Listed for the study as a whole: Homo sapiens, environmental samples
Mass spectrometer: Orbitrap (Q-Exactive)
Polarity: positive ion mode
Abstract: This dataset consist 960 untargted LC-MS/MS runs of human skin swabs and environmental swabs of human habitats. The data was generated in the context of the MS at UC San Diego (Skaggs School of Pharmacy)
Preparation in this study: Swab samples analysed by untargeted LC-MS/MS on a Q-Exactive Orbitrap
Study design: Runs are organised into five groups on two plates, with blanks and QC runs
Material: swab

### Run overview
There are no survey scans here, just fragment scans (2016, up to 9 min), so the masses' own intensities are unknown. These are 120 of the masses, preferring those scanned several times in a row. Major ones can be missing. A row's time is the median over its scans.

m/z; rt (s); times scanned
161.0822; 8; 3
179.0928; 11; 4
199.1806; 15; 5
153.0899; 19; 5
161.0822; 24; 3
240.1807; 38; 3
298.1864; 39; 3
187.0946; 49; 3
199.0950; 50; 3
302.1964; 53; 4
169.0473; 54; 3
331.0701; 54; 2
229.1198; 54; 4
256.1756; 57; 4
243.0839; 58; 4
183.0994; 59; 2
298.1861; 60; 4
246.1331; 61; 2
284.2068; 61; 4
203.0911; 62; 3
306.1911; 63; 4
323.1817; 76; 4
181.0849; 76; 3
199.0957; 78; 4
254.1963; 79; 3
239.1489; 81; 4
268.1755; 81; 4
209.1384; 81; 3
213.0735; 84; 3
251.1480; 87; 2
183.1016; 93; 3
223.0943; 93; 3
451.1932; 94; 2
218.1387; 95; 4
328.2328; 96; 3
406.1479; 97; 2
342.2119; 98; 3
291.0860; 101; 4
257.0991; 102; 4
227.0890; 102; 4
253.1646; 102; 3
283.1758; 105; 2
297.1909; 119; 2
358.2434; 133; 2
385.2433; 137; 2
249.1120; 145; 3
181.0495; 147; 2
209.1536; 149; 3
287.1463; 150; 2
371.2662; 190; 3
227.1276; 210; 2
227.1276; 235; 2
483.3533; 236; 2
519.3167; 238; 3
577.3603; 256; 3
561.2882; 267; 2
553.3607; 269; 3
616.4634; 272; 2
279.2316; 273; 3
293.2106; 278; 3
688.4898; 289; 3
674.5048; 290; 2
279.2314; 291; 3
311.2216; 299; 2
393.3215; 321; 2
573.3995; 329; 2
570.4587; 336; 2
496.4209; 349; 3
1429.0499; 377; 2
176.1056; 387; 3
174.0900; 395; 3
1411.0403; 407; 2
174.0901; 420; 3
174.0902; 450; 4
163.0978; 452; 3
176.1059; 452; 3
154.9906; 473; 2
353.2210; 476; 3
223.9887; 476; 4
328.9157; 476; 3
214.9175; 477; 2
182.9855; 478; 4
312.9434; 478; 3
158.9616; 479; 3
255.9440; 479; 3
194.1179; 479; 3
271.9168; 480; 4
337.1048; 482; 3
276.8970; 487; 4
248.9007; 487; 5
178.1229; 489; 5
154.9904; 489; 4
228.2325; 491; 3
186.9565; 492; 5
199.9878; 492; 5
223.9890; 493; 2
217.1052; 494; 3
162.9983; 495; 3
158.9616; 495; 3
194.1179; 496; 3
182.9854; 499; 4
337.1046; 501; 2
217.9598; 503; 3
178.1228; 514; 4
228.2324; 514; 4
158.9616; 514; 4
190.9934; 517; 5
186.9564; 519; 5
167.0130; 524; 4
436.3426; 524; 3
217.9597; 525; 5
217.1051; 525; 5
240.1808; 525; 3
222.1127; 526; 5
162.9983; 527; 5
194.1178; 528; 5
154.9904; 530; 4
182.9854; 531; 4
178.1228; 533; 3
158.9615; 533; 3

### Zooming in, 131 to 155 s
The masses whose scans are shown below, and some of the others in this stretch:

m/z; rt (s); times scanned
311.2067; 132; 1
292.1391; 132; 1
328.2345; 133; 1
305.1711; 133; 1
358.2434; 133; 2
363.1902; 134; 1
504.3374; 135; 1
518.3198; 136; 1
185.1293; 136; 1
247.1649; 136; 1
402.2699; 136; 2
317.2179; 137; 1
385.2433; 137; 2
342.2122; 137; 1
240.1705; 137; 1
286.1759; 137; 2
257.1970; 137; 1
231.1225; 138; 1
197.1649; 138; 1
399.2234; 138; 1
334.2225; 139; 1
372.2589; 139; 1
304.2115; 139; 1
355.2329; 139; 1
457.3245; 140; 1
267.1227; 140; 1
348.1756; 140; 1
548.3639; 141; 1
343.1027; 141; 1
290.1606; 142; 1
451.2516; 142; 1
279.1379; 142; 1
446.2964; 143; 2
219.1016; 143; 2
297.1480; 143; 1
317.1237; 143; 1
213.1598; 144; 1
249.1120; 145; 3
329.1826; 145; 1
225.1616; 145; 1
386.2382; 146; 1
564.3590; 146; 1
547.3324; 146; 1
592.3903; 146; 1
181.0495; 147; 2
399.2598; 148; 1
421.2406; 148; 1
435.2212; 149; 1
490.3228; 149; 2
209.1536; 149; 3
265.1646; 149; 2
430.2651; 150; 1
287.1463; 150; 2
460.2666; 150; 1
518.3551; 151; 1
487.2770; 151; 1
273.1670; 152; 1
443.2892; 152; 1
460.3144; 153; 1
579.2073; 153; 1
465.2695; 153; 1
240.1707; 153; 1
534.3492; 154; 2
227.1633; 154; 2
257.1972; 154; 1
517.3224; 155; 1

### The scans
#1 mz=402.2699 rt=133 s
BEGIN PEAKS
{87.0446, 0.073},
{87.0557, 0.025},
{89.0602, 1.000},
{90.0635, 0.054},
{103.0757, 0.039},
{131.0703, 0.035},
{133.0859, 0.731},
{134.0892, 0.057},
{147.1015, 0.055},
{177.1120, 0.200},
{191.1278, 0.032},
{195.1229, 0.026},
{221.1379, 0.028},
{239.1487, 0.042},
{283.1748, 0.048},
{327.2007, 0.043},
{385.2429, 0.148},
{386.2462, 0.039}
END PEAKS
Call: Likely formula C17H36O9 ([M+NH4]+, ion C17H40NO9+). Confidence 0.96. Class: Organooxygen compounds.
Fragment ions:
- 87.0446 C4H7O2+
- 89.0602 C4H9O2+
- 147.1015 C7H15O3+
- 239.1487 C10H23O6+
- 283.1748 C12H27O7+
- 327.2007 C14H31O8+ (C3H9NO lost)
- 385.2429 C17H37O9+ (NH3 lost)
Structure candidates for C17H36O9 [M+NH4]+, most likely first:
- 0.23 COCCOCCOCCOCCOCCOCCOCCOCCO
- 0.06 OCCOCCOCCOCCCOCCOCCOCCOCCO (in silico)
- 0.03 OCCOCCOCCCOCCOCCOCCOCCOCCO (in silico)
- 0.68 not listed

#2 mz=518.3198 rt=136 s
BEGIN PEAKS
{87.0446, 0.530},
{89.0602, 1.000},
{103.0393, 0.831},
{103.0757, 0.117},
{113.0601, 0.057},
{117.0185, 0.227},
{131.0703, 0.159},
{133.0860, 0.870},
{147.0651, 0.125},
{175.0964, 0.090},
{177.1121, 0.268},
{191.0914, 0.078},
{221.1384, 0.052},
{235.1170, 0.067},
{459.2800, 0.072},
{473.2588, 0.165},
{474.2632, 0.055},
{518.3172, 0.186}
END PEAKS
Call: Likely formula C22H44O12 ([M+NH4]+, ion C22H48NO12+). Confidence 0.92.
Fragment ions:
- 87.0446 C4H7O2+
- 89.0602 C4H9O2+
- 103.0393 C4H7O3+
- 103.0757 C5H11O2+
- 113.0601 C6H9O2+
- 117.0185 C4H5O4+
- 147.0651 C6H11O4+
- 175.0964 C8H15O4+
- 191.0914 C8H15O5+
- 221.1384 C10H21O5+
- 459.2800 C20H43O11+ (C2H5NO lost)
- 473.2588 C20H41O12+ (C2H7N lost)
- 518.3172 precursor
Structure candidates for C22H44O12 [M+NH4]+, most likely first:
- 0.20 CCOC(=O)COCCOCCOCCOCCOCCOCCOCCOCCOCCO (in silico)
- 0.03 COC(=O)CCOCCOCCOCCOCCOCCOCCOCCOCCOCCO
- 0.77 not listed

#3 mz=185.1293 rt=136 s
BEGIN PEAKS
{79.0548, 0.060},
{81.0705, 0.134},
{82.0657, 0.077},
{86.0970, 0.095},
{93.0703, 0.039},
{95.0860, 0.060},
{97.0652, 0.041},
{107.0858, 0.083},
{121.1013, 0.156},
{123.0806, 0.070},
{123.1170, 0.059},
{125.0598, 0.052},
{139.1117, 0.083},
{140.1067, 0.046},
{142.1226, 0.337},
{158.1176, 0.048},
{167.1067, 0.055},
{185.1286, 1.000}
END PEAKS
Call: Small ions: 125.0598 C7H9O2+, 123.1170 C9H15+, 123.0806 C8H11O+, 121.1013 C9H13+, 107.0858 C8H11+, 97.0652 C6H9O+, 95.0860 C7H11+, 93.0703 C7H9+, 86.0970 C5H12N+, 82.0657 C5H8N+, 81.0705 C6H9+, 79.0548 C6H7+. Often a marker: 86.0970 (leucine or isoleucine immonium); isomers are possible.

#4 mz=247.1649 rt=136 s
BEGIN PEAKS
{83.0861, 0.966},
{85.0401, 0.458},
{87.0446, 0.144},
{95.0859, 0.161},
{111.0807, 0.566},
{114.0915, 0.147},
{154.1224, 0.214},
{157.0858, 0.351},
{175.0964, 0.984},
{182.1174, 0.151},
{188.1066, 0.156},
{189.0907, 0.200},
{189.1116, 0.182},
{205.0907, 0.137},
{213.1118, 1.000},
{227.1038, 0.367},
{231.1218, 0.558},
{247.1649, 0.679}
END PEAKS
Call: Tentative formulas, best first: C11H23N2O4+ 0.26. Small ions: 114.0915 C6H12NO+, 111.0807 C7H11O+, 95.0859 C7H11+, 87.0446 C4H7O2+, 85.0401 C3H5N2O+, 83.0861 C6H11+.

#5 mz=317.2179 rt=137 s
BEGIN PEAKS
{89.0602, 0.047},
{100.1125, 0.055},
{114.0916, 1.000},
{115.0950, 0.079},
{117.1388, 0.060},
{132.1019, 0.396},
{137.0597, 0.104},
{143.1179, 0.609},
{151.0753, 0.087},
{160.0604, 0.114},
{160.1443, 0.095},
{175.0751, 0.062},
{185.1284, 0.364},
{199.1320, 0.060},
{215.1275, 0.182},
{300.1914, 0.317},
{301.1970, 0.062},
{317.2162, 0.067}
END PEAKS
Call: Best ion formula, uncertain: C14H29N4O4+. Confidence 0.84.
Fragment ions:
- 100.1125 C6H14N+
- 114.0916 C6H12NO+
- 117.1388 C6H17N2+
- 132.1019 C6H14NO2+
- 137.0597 C8H9O2+
- 143.1179 C7H15N2O+
- 151.0753 C9H11O2+
- 160.0604 C6H10NO4+
- 160.1443 C7H18N3O+
- 185.1284 C9H17N2O2+
- 215.1275 C11H19O4+
- 300.1914 C14H26N3O4+ (NH3 lost)
- 317.2162 precursor

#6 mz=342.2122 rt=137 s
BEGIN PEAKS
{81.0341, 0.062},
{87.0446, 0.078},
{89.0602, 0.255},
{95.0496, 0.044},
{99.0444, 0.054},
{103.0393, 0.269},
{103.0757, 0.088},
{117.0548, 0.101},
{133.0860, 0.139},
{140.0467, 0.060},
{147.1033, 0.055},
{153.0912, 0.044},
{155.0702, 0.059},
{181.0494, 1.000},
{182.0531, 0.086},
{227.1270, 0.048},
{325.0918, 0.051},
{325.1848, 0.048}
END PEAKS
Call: Likely formula C14H28O8 ([M+NH4]+, ion C14H32NO8+). Confidence 0.89.
Fragment ions:
- 81.0341 C5H5O+
- 87.0446 C4H7O2+
- 89.0602 C4H9O2+
- 95.0496 C6H7O+
- 99.0444 C5H7O2+
- 103.0393 C4H7O3+
- 103.0757 C5H11O2+
- 117.0548 C5H9O3+
- 153.0912 C9H13O2+
- 155.0702 C8H11O3+
- 181.0494 C9H9O4+
Structure candidates for C14H28O8 [M+NH4]+, most likely first:
- 0.15 formylmethyl hexaethylene glycol, O=CCOCCOCCOCCOCCOCCOCCO
- 0.85 not listed

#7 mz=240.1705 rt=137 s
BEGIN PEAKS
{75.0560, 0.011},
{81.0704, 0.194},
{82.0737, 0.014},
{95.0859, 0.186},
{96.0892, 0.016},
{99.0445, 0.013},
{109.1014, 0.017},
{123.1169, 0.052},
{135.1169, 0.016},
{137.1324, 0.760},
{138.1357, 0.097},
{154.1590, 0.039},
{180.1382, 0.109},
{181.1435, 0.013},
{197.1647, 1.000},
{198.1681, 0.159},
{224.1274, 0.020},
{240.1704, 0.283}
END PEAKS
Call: Likely formula C12H21N3O2 ([M+H]+, ion C12H22N3O2+). Confidence 0.93.
Fragment ions:
- 81.0704 C6H9+
- 95.0859 C7H11+
- 123.1169 C9H15+
- 137.1324 C10H17+
- 180.1382 C11H18NO+ (CH4N2O lost)
- 197.1647 C11H21N2O+ (HNCO lost)
- 240.1704 precursor
Structure candidates, most likely first:
- 0.18 (5-isocyanato-1,3,3-trimethylcyclohexyl)methylurea, CC1(C)CC(N=C=O)CC(C)(CNC(N)=O)C1 as [M+H]+
- 0.05 [3-(isocyanatomethyl)-3,5,5-trimethylcyclohexyl]urea, CC1(C)CC(NC(N)=O)CC(C)(CN=C=O)C1 as [M+H]+
- 0.04 Isophorone diisocyanate, CC1(C)CC(N=C=O)CC(C)(CN=C=O)C1 as [M+NH4]+
- 0.73 not listed

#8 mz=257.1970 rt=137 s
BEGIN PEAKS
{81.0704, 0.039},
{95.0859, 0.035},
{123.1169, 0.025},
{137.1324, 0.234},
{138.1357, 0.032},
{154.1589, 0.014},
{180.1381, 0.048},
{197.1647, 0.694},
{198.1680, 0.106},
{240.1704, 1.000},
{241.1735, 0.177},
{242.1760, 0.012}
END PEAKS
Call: Tentatively [3-[(carbamoylamino)methyl]-3,5,5-trimethylcyclohexyl]urea, CC1(C)CC(NC(N)=O)CC(C)(CNC(N)=O)C1 (C12H24N4O2, [M+H]+). Confidence 0.67.
Fragment ions:
- 137.1324 C10H17+
- 180.1381 C11H18NO+ (CH7N3O lost)
- 197.1647 C11H21N2O+ (CH4N2O lost)
- 240.1704 C12H22N3O2+ (NH3 lost)
Structure candidates for C12H24N4O2 [M+H]+, most likely first:
- 0.67 [3-[(carbamoylamino)methyl]-3,5,5-trimethylcyclohexyl]urea, CC1(C)CC(NC(N)=O)CC(C)(CNC(N)=O)C1
- 0.33 not listed

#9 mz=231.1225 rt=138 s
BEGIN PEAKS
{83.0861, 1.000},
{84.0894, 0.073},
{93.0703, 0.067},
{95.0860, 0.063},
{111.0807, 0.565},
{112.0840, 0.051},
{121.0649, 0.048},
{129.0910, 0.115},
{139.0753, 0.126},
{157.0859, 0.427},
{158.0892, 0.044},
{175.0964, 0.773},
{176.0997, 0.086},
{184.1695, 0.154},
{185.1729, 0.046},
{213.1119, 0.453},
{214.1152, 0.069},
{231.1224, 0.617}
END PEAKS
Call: Best ion formula, uncertain: C11H19O5+. Confidence 0.88.
Fragment ions:
- 83.0861 C6H11+
- 93.0703 C7H9+
- 95.0860 C7H11+
- 111.0807 C7H11O+
- 121.0649 C8H9O+
- 129.0910 C7H13O2+
- 139.0753 C8H11O2+ (C3H8O3 lost)
- 157.0859 C8H13O3+ (C3H6O2 lost)
- 175.0964 C8H15O4+ (C3H4O lost)
- 213.1119 C11H17O4+ (H2O lost)
- 231.1224 precursor

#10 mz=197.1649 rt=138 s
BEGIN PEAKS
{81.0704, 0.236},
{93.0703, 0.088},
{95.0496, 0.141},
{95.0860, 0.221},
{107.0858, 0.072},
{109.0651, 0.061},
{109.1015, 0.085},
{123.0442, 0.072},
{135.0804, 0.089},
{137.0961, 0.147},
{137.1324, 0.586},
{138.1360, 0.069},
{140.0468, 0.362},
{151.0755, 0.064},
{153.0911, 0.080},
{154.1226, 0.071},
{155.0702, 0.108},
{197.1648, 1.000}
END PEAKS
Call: Likely formula C11H20N2O ([M+H]+, ion C11H21N2O+). Confidence 0.75.
Fragment ions:
- 81.0704 C6H9+
- 93.0703 C7H9+
- 95.0496 C6H7O+
- 95.0860 C7H11+
- 107.0858 C8H11+ (C3H10N2O lost)
- 109.0651 C7H9O+ (C4H12N2 lost)
- 109.1015 C8H13+ (C3H8N2O lost)
- 137.0961 C9H13O+ (C2H8N2 lost)
- 137.1324 C10H17+ (CH4N2O lost)
- 154.1226 C9H16NO+ (C2H5N lost)
- 197.1648 precursor

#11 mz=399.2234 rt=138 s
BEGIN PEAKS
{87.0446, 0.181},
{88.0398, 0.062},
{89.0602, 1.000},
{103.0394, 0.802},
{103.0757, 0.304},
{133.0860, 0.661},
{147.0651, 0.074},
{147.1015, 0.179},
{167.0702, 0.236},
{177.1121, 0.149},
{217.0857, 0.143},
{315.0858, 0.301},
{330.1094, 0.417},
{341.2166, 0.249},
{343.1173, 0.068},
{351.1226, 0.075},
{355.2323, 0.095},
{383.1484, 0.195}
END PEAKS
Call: Likely formula C17H34O10 ([M+H]+, ion C17H35O10+). This scan alone may not settle the call. Confidence 0.76.
Fragment ions:
- 87.0446 C4H7O2+
- 89.0602 C4H9O2+
- 103.0394 C4H7O3+
- 103.0757 C5H11O2+
- 147.0651 C6H11O4+
- 147.1015 C7H15O3+
- 167.0702 C9H11O3+
- 217.0857 C13H13O3+
- 341.2166 C15H33O8+ (C2H2O2 lost)
- 355.2323 C16H35O8+ (CO2 lost)
Structure candidates for C17H34O10 [M+H]+, most likely first:
- 0.13 O=COCCOCCOCCOCCOCCOCCOCCOCCO (in silico)
- 0.07 O=C(O)CCOCCOCCOCCOCCOCCOCCOCCO
- 0.80 not listed

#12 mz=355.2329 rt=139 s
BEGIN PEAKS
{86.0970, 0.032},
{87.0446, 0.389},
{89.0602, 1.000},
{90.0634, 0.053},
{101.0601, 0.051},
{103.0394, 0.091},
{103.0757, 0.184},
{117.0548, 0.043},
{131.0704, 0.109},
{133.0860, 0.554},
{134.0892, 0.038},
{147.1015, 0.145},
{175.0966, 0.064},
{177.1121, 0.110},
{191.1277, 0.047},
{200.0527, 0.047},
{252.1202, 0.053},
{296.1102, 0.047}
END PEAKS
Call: Likely formula C16H34O8 ([M+H]+, ion C16H35O8+). This scan alone may not settle the call. Confidence 0.88.
Fragment ions:
- 87.0446 C4H7O2+
- 89.0602 C4H9O2+
- 101.0601 C5H9O2+
- 103.0394 C4H7O3+
- 103.0757 C5H11O2+
- 117.0548 C5H9O3+
- 147.1015 C7H15O3+
- 175.0966 C8H15O4+
- 191.1277 C9H19O4+
Structure candidates for C16H34O8 [M+H]+, most likely first:
- 0.12 CCC(CO)(COCCOCCO)COCCOCCOCCO (in silico)
- 0.88 not listed

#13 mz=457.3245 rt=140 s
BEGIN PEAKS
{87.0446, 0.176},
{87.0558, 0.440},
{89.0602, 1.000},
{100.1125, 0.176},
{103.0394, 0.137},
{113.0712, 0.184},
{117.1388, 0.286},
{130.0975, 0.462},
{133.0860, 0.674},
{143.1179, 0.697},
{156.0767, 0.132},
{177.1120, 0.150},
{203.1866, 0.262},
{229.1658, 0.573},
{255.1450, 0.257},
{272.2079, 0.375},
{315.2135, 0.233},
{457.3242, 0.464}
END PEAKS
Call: Possibly a dimer of the ion at 229.1658. Small ions: 156.0767 C6H10N3O2+, 130.0975 C5H12N3O+, 117.1388 C6H17N2+, 113.0712 C5H9N2O+, 103.0394 C4H7O3+, 100.1125 C6H14N+, 89.0602 C4H9O2+, 87.0558 C3H7N2O+, 87.0446 C4H7O2+. Often a marker: 89.0602 (polyethylene glycol unit); isomers are possible.

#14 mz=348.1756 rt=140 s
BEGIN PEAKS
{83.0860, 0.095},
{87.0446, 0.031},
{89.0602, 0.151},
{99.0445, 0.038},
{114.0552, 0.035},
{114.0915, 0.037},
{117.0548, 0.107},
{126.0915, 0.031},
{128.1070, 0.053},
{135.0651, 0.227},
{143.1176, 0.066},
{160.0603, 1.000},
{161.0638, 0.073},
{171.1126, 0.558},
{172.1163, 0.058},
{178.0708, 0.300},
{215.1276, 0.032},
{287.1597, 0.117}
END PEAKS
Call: Best ion formula, uncertain: C14H26N3O7+. This spectrum alone may not be enough to confirm it. Confidence 0.52.
Fragment ions:
- 83.0860 C6H11+
- 89.0602 C4H9O2+
- 117.0548 C5H9O3+
- 128.1070 C7H14NO+
- 135.0651 C5H11O4+
- 143.1176 C7H15N2O+
- 160.0603 C6H10NO4+
- 171.1126 C8H15N2O2+
- 178.0708 C6H12NO5+
- 287.1597 C13H23N2O5+ (CH3NO2 lost)

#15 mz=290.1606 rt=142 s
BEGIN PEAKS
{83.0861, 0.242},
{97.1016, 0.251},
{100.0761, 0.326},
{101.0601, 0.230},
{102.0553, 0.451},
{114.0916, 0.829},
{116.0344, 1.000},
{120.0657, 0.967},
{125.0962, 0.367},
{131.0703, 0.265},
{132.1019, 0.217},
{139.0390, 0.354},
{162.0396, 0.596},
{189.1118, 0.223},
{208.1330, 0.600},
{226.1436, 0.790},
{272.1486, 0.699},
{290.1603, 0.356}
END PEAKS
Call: Best ion formula, uncertain: C13H24NO6+. Confidence 0.84.
Fragment ions:
- 83.0861 C6H11+
- 97.1016 C7H13+
- 100.0761 C5H10NO+
- 101.0601 C5H9O2+
- 102.0553 C4H8NO2+
- 114.0916 C6H12NO+
- 116.0344 C4H6NO3+
- 120.0657 C4H10NO3+
- 125.0962 C8H13O+
- 132.1019 C6H14NO2+
- 139.0390 C7H7O3+
- 162.0396 C5H8NO5+
- 189.1118 C9H17O4+
- 208.1330 C12H18NO2+
- 226.1436 C12H20NO3+ (CH2O2 + H2O lost)
- 290.1603 precursor

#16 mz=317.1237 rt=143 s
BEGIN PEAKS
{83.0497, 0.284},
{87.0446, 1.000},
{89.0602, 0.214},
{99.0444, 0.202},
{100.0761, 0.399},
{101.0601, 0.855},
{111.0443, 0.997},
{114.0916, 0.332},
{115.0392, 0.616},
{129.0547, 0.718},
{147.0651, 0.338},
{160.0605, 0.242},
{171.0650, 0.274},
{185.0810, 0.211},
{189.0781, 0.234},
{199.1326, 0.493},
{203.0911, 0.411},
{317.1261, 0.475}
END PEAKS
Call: Tentative formulas, best first: C15H17N4O4+ 0.10. Precursor loses C5H8O4 to 185.0810. Small ions: 129.0547 C6H9O3+, 115.0392 C5H7O3+, 114.0916 C6H12NO+, 111.0443 C6H7O2+, 101.0601 C5H9O2+, 100.0761 C5H10NO+, 99.0444 C5H7O2+, 89.0602 C4H9O2+, 87.0446 C4H7O2+, 83.0497 C5H7O+. Often a marker: 89.0602 (polyethylene glycol unit); isomers are possible.

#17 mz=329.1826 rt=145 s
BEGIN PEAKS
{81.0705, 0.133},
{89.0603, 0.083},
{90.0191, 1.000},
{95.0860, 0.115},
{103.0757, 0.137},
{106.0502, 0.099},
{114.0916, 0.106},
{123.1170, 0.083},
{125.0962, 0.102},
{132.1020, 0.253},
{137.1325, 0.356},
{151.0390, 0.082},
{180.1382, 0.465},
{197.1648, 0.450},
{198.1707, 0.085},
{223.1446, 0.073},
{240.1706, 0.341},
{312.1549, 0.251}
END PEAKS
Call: Tentative formulas, best first: C14H25N4O5+ 0.78. The first would be C14H24N4O5 as [M+H]+. Under C14H25N4O5+: assigned product ions: 312.1549 C14H22N3O5+, 240.1706 C12H22N3O2+, 223.1446 C12H19N2O2+, 197.1648 C11H21N2O+, 180.1382 C11H18NO+, 151.0390 C8H7O3+, 137.1325 C10H17+, 132.1020 C6H14NO2+, 125.0962 C8H13O+, 123.1170 C9H15+, 114.0916 C6H12NO+, 106.0502 C3H8NO3+, 103.0757 C5H11O2+, 95.0860 C7H11+, 90.0191 C2H4NO3+, 89.0603 C4H9O2+, 81.0705 C6H9+.

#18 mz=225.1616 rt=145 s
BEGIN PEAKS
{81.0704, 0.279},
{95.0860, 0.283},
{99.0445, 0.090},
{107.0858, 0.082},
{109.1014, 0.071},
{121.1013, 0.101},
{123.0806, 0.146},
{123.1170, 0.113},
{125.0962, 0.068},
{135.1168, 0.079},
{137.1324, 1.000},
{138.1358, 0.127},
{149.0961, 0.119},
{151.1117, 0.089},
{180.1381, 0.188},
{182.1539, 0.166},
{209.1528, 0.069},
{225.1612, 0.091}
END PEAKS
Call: Small ions: 137.1324 C10H17+, 135.1168 C10H15+, 125.0962 C8H13O+, 123.1170 C9H15+, 123.0806 C8H11O+, 121.1013 C9H13+, 109.1014 C8H13+, 107.0858 C8H11+, 99.0445 C5H7O2+, 95.0860 C7H11+, 81.0704 C6H9+.

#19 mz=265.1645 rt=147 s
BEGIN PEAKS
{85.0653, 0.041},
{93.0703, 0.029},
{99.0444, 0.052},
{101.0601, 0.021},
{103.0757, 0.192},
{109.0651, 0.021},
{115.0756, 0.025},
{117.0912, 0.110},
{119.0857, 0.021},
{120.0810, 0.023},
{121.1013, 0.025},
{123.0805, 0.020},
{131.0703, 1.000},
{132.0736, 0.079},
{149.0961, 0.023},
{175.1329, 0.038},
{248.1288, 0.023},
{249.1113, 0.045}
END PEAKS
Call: Best ion formula, uncertain: C12H25O6+. Confidence 0.61.
Fragment ions:
- 85.0653 C5H9O+
- 99.0444 C5H7O2+
- 103.0757 C5H11O2+
- 117.0912 C6H13O2+
Structure candidates for C12H24O6 [M+H]+, most likely first:
- 0.09 CC(O)COC(C)COC(C)COC(C)C(=O)O (in silico)
- 0.07 2-[2-(2-hydroxypropoxy)propoxy]propyl 2-hydroxypropanoate, CC(O)COC(C)COC(C)COC(=O)C(C)O
- 0.03 18-Crown-6, C1COCCOCCOCCOCCOCCO1
- 0.81 not listed

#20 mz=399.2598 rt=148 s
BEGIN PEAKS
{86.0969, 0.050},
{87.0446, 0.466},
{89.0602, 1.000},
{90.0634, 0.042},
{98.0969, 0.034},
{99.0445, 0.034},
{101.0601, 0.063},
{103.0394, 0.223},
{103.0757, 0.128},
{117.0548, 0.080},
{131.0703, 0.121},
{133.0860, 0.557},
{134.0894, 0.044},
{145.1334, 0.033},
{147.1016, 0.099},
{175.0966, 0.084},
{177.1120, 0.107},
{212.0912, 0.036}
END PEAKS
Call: Likely formula C18H38O9 ([M+H]+, ion C18H39O9+). Confidence 0.88.
Fragment ions:
- 87.0446 C4H7O2+
- 89.0602 C4H9O2+
- 101.0601 C5H9O2+
- 103.0394 C4H7O3+
- 103.0757 C5H11O2+
- 117.0548 C5H9O3+
- 147.1016 C7H15O3+
- 175.0966 C8H15O4+

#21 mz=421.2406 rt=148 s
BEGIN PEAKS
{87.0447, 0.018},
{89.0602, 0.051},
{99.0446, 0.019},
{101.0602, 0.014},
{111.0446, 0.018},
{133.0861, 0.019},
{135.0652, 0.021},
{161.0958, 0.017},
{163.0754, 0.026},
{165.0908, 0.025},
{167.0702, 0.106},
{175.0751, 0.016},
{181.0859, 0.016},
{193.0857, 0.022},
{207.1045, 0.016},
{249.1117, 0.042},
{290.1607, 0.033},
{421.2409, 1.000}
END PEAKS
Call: Elutes with scan 20, and the two masses fit one molecule, C18H38O9, as [M+H]+ there and [M+Na]+ here. From this scan alone: Small ions: 111.0446 C6H7O2+, 101.0602 C5H9O2+, 99.0446 C5H7O2+, 89.0602 C4H9O2+, 87.0447 C4H7O2+. Often a marker: 89.0602 (polyethylene glycol unit); isomers are possible.

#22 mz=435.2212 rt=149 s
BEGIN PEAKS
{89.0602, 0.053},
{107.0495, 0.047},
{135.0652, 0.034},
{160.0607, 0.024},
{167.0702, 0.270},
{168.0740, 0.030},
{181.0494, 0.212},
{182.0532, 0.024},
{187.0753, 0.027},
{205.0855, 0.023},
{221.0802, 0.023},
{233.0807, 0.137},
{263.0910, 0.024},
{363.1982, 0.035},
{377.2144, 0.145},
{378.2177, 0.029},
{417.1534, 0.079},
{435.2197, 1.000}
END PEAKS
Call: Tentatively CCOC(=O)COCCOCCOCCOCCOCCOCCOCCO (C18H36O10, [M+Na]+). Another ion of the same compound would help confirm this. Confidence 0.60.
Fragment ions:
- 89.0602 C4H9O2+
- 107.0495 C7H7O+
- 135.0652 C5H11O4+
- 167.0702 C9H11O3+
- 181.0494 C9H9O4+
- 187.0753 C12H11O2+
- 205.0855 C12H13O3+
- 233.0807 C13H13O4+
- 363.1982 C15H32NaO8+ (C3H4O2 lost)
- 377.2144 C16H34NaO8+ (C2H2O2 lost)
- 435.2197 precursor

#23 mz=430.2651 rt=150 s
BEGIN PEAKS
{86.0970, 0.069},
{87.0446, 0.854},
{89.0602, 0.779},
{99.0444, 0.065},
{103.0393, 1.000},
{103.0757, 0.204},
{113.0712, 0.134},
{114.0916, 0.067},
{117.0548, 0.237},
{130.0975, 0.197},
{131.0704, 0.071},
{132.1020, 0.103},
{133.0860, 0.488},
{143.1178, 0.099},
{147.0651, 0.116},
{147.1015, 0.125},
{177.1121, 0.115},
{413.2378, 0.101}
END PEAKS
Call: Comes out with scan 22, and the two masses fit one molecule, C18H36O10, as [M+Na]+ there and [M+NH4]+ here. Tentatively CCOC(=O)COCCOCCOCCOCCOCCOCCOCCO (C18H36O10, [M+NH4]+). Confidence 0.66. Class: Carboxylic acids and derivatives.
Fragment ions:
- 87.0446 C4H7O2+
- 89.0602 C4H9O2+
- 99.0444 C5H7O2+
- 103.0393 C4H7O3+
- 103.0757 C5H11O2+
- 117.0548 C5H9O3+
- 147.0651 C6H11O4+
- 147.1015 C7H15O3+
- 413.2378 C18H37O10+ (NH3 lost)
Structure candidates for C18H36O10 [M+NH4]+, most likely first:
- 0.66 CCOC(=O)COCCOCCOCCOCCOCCOCCOCCO
- 0.05 COC(=O)CCOCCOCCOCCOCCOCCOCCOCCO
- 0.29 not listed

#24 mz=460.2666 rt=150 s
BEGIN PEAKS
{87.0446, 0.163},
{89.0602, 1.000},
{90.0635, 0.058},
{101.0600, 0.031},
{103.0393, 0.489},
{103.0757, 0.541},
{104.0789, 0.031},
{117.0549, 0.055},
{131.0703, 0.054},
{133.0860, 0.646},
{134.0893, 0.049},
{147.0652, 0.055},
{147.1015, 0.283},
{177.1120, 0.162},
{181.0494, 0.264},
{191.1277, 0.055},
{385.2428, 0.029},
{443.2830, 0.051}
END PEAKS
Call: Tentative formulas, best first: C19H43NO9P+ 0.11. Small ions: 117.0549 C5H9O3+, 103.0757 C5H11O2+, 103.0393 C4H7O3+, 89.0602 C4H9O2+, 87.0446 C4H7O2+. Often a marker: 89.0602 (polyethylene glycol unit); isomers are possible.

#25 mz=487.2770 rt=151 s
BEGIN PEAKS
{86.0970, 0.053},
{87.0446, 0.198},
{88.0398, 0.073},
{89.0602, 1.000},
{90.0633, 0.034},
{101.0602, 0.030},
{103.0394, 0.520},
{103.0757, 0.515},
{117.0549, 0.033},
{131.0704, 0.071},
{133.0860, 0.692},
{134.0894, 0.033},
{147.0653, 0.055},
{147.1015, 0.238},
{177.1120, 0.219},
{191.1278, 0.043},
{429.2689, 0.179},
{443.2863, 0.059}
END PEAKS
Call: Best ion formula, uncertain: C21H43O12+. This scan alone may not settle the call. Confidence 0.68.
Fragment ions:
- 87.0446 C4H7O2+
- 89.0602 C4H9O2+
- 103.0394 C4H7O3+
- 103.0757 C5H11O2+
- 147.0653 C6H11O4+
- 147.1015 C7H15O3+
- 191.1278 C9H19O4+
- 429.2689 C19H41O10+ (C2H2O2 lost)
- 443.2863 C20H43O10+ (CO2 lost)
Structure candidates for C21H42O12 [M+H]+, most likely first:
- 0.12 O=C(O)CCOCCOCCOCCOCCOCCOCCOCCOCCOCCO
- 0.06 COC(=O)COCCOCCOCCOCCOCCOCCOCCOCCOCCO
- 0.04 O=COCCOCCOCCOCCOCCOCCOCCOCCOCCOCCO (in silico)
- 0.78 not listed

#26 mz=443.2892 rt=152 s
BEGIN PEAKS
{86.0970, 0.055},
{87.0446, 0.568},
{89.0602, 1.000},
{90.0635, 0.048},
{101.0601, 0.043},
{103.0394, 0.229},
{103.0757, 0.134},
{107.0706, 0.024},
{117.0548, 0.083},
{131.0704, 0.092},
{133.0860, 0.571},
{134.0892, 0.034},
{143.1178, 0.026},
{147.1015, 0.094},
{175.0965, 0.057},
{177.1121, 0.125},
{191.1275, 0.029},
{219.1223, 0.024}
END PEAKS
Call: Small ions: 117.0548 C5H9O3+, 103.0757 C5H11O2+, 103.0394 C4H7O3+, 89.0602 C4H9O2+, 87.0446 C4H7O2+, 86.0970 C5H12N+. Often a marker: 89.0602 (polyethylene glycol unit); isomers are possible.

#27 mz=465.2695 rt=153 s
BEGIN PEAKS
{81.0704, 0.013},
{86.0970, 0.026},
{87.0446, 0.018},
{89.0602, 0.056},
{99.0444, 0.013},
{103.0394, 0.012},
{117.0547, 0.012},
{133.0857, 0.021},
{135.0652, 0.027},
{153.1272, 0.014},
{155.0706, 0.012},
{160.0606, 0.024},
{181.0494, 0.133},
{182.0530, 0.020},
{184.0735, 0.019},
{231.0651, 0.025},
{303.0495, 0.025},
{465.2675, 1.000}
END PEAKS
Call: Small ions: 155.0706 C8H11O3+, 117.0547 C5H9O3+, 103.0394 C4H7O3+, 99.0444 C5H7O2+, 89.0602 C4H9O2+, 87.0446 C4H7O2+, 86.0970 C5H12N+, 81.0704 C6H9+. Often a marker: 89.0602 (polyethylene glycol unit); isomers are possible.

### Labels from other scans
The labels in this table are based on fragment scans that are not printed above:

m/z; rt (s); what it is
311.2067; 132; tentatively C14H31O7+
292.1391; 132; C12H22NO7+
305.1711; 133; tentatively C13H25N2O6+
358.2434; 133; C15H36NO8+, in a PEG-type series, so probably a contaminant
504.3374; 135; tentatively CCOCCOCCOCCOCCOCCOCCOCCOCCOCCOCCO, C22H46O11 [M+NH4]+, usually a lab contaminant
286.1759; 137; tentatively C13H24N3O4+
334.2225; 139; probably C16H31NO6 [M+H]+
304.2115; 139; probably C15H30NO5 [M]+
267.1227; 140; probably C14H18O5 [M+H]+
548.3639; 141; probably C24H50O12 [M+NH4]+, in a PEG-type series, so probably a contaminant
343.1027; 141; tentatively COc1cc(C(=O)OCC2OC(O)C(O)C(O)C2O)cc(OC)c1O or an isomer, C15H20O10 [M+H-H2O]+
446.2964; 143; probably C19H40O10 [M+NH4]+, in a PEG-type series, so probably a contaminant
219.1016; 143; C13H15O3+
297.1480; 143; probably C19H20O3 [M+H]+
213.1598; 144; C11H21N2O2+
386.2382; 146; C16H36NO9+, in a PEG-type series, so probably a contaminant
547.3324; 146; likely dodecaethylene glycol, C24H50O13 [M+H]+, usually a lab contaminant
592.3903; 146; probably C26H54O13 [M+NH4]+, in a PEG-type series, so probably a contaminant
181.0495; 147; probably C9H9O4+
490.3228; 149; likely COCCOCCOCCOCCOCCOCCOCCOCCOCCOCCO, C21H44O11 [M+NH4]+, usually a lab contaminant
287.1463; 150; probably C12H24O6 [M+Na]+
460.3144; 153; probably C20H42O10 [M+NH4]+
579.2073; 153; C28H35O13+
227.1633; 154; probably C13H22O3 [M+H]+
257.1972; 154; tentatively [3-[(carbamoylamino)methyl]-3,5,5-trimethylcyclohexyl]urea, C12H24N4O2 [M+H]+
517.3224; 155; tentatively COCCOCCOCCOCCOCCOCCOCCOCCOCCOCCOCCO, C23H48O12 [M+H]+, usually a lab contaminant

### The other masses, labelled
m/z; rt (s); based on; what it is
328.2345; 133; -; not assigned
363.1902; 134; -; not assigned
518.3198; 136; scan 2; probably C22H44O12 [M+NH4]+
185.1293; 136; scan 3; not assigned
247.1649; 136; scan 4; not assigned
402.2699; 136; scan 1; probably C17H36O9 [M+NH4]+, in a PEG-type series, so probably a contaminant
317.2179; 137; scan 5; tentatively C14H29N4O4+
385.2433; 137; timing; probably [M+H]+ of the molecule that gives 402.2699 (C17H36O9), in a PEG-type series, so probably a contaminant
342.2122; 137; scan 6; probably C14H28O8 [M+NH4]+, in a PEG-type series, so probably a contaminant
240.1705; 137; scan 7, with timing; probably [M+H-NH3]+ of the molecule that gives 257.1970 (C12H24N4O2)
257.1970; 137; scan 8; tentatively [3-[(carbamoylamino)methyl]-3,5,5-trimethylcyclohexyl]urea, C12H24N4O2 [M+H]+
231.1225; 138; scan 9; tentatively C11H19O5+
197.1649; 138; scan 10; probably C11H20N2O [M+H]+
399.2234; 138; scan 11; probably C17H34O10 [M+H]+
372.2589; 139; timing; probably [M+NH4]+ of the molecule that gives 355.2329 (C16H34O8)
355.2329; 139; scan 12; probably C16H34O8 [M+H]+
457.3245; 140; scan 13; not assigned
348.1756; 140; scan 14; tentatively C14H26N3O7+
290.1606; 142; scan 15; tentatively C13H24NO6+
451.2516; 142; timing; probably [M+Na]+ of the molecule that gives 446.2964 (C19H40O10), in a PEG-type series, so probably a contaminant
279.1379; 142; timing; probably [M+H-H2O]+ of the molecule that gives 297.1480 (C19H20O3)
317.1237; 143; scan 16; not assigned
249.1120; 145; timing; probably [M+H-H2O]+ of the molecule that gives 267.1227 (C14H18O5)
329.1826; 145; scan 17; not assigned
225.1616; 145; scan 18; not assigned
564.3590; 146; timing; probably [M+NH4]+ of the molecule that gives 547.3324 (likely dodecaethylene glycol), usually a lab contaminant
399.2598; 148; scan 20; probably C18H38O9 [M+H]+
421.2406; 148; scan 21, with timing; probably [M+Na]+ of the molecule that gives 399.2598 (C18H38O9)
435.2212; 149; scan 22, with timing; probably [M+Na]+ of the molecule that gives 430.2651 (tentatively CCOC(=O)COCCOCCOCCOCCOCCOCCOCCO), usually a lab contaminant
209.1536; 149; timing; probably [M+H-H2O]+ of the molecule that gives 227.1633 (C13H22O3)
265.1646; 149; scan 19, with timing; probably [M+H]+ of the molecule that gives 287.1463 (C12H24O6)
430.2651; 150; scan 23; tentatively CCOC(=O)COCCOCCOCCOCCOCCOCCOCCO, C18H36O10 [M+NH4]+, usually a lab contaminant
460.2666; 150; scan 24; not assigned
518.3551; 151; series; likely a PEG-type polymer or detergent, one of a series with steps of C2H4O
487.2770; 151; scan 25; tentatively C21H43O12+
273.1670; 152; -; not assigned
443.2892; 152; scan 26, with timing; probably [M+H]+ of the molecule that gives 460.3144 (C20H42O10)
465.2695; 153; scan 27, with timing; probably [M+Na]+ of the molecule that gives 460.3144 (C20H42O10)
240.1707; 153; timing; probably [M+H-NH3]+ of the molecule that gives 257.1972 (C12H24N4O2)
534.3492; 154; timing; probably [M+NH4]+ of the molecule that gives 517.3224 (tentatively COCCOCCOCCOCCOCCOCCOCCOCCOCCOCCOCCO), usually a lab contaminant

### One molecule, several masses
- At 136 s, 2 masses probably come from one molecule, C17H36O9, in a PEG-type series, so probably a contaminant: 402.2699 [M+NH4]+ and 385.2433 [M+H]+.
- At 137 s, 2 masses probably come from one molecule, tentatively [3-[(carbamoylamino)methyl]-3,5,5-trimethylcyclohexyl]urea (C12H24N4O2): 257.1970 [M+H]+ and 240.1705 [M+H-NH3]+.
- At 139 s, 2 masses probably come from one molecule, C16H34O8: 355.2329 [M+H]+ and 372.2589 [M+NH4]+.
- At 140 s, 2 masses probably come from one molecule, C14H18O5: 267.1227 [M+H]+ and 249.1120 [M+H-H2O]+.
- At 143 s, 2 masses probably come from one molecule, C19H40O10, in a PEG-type series, so probably a contaminant: 446.2964 [M+NH4]+ and 451.2516 [M+Na]+.
- At 143 s, 2 masses probably come from one molecule, C19H20O3: 297.1480 [M+H]+ and 279.1379 [M+H-H2O]+.
- At 146 s, 2 masses probably come from one molecule, likely dodecaethylene glycol (C24H50O13), usually a lab contaminant: 547.3324 [M+H]+ and 564.3590 [M+NH4]+.
- At 148 s, 2 masses probably come from one molecule, C18H38O9: 399.2598 [M+H]+ and 421.2406 [M+Na]+.
- At 150 s, 2 masses probably come from one molecule, tentatively CCOC(=O)COCCOCCOCCOCCOCCOCCOCCO (C18H36O10), usually a lab contaminant: 430.2651 [M+NH4]+ and 435.2212 [M+Na]+.
- At 150 s, 2 masses probably come from one molecule, C12H24O6: 287.1463 [M+Na]+ and 265.1646 [M+H]+.
- At 153 s, 3 masses probably come from one molecule, C20H42O10: 460.3144 [M+NH4]+, 443.2892 [M+H]+ and 465.2695 [M+Na]+.
- At 154 s, 2 masses probably come from one molecule, C13H22O3: 227.1633 [M+H]+ and 209.1536 [M+H-H2O]+.
- At 154 s, 2 masses probably come from one molecule, tentatively [3-[(carbamoylamino)methyl]-3,5,5-trimethylcyclohexyl]urea (C12H24N4O2): 257.1972 [M+H]+ and 240.1707 [M+H-NH3]+.
- At 155 s, 2 masses probably come from one molecule, tentatively COCCOCCOCCOCCOCCOCCOCCOCCOCCOCCOCCO (C23H48O12), usually a lab contaminant: 517.3224 [M+H]+ and 534.3492 [M+NH4]+.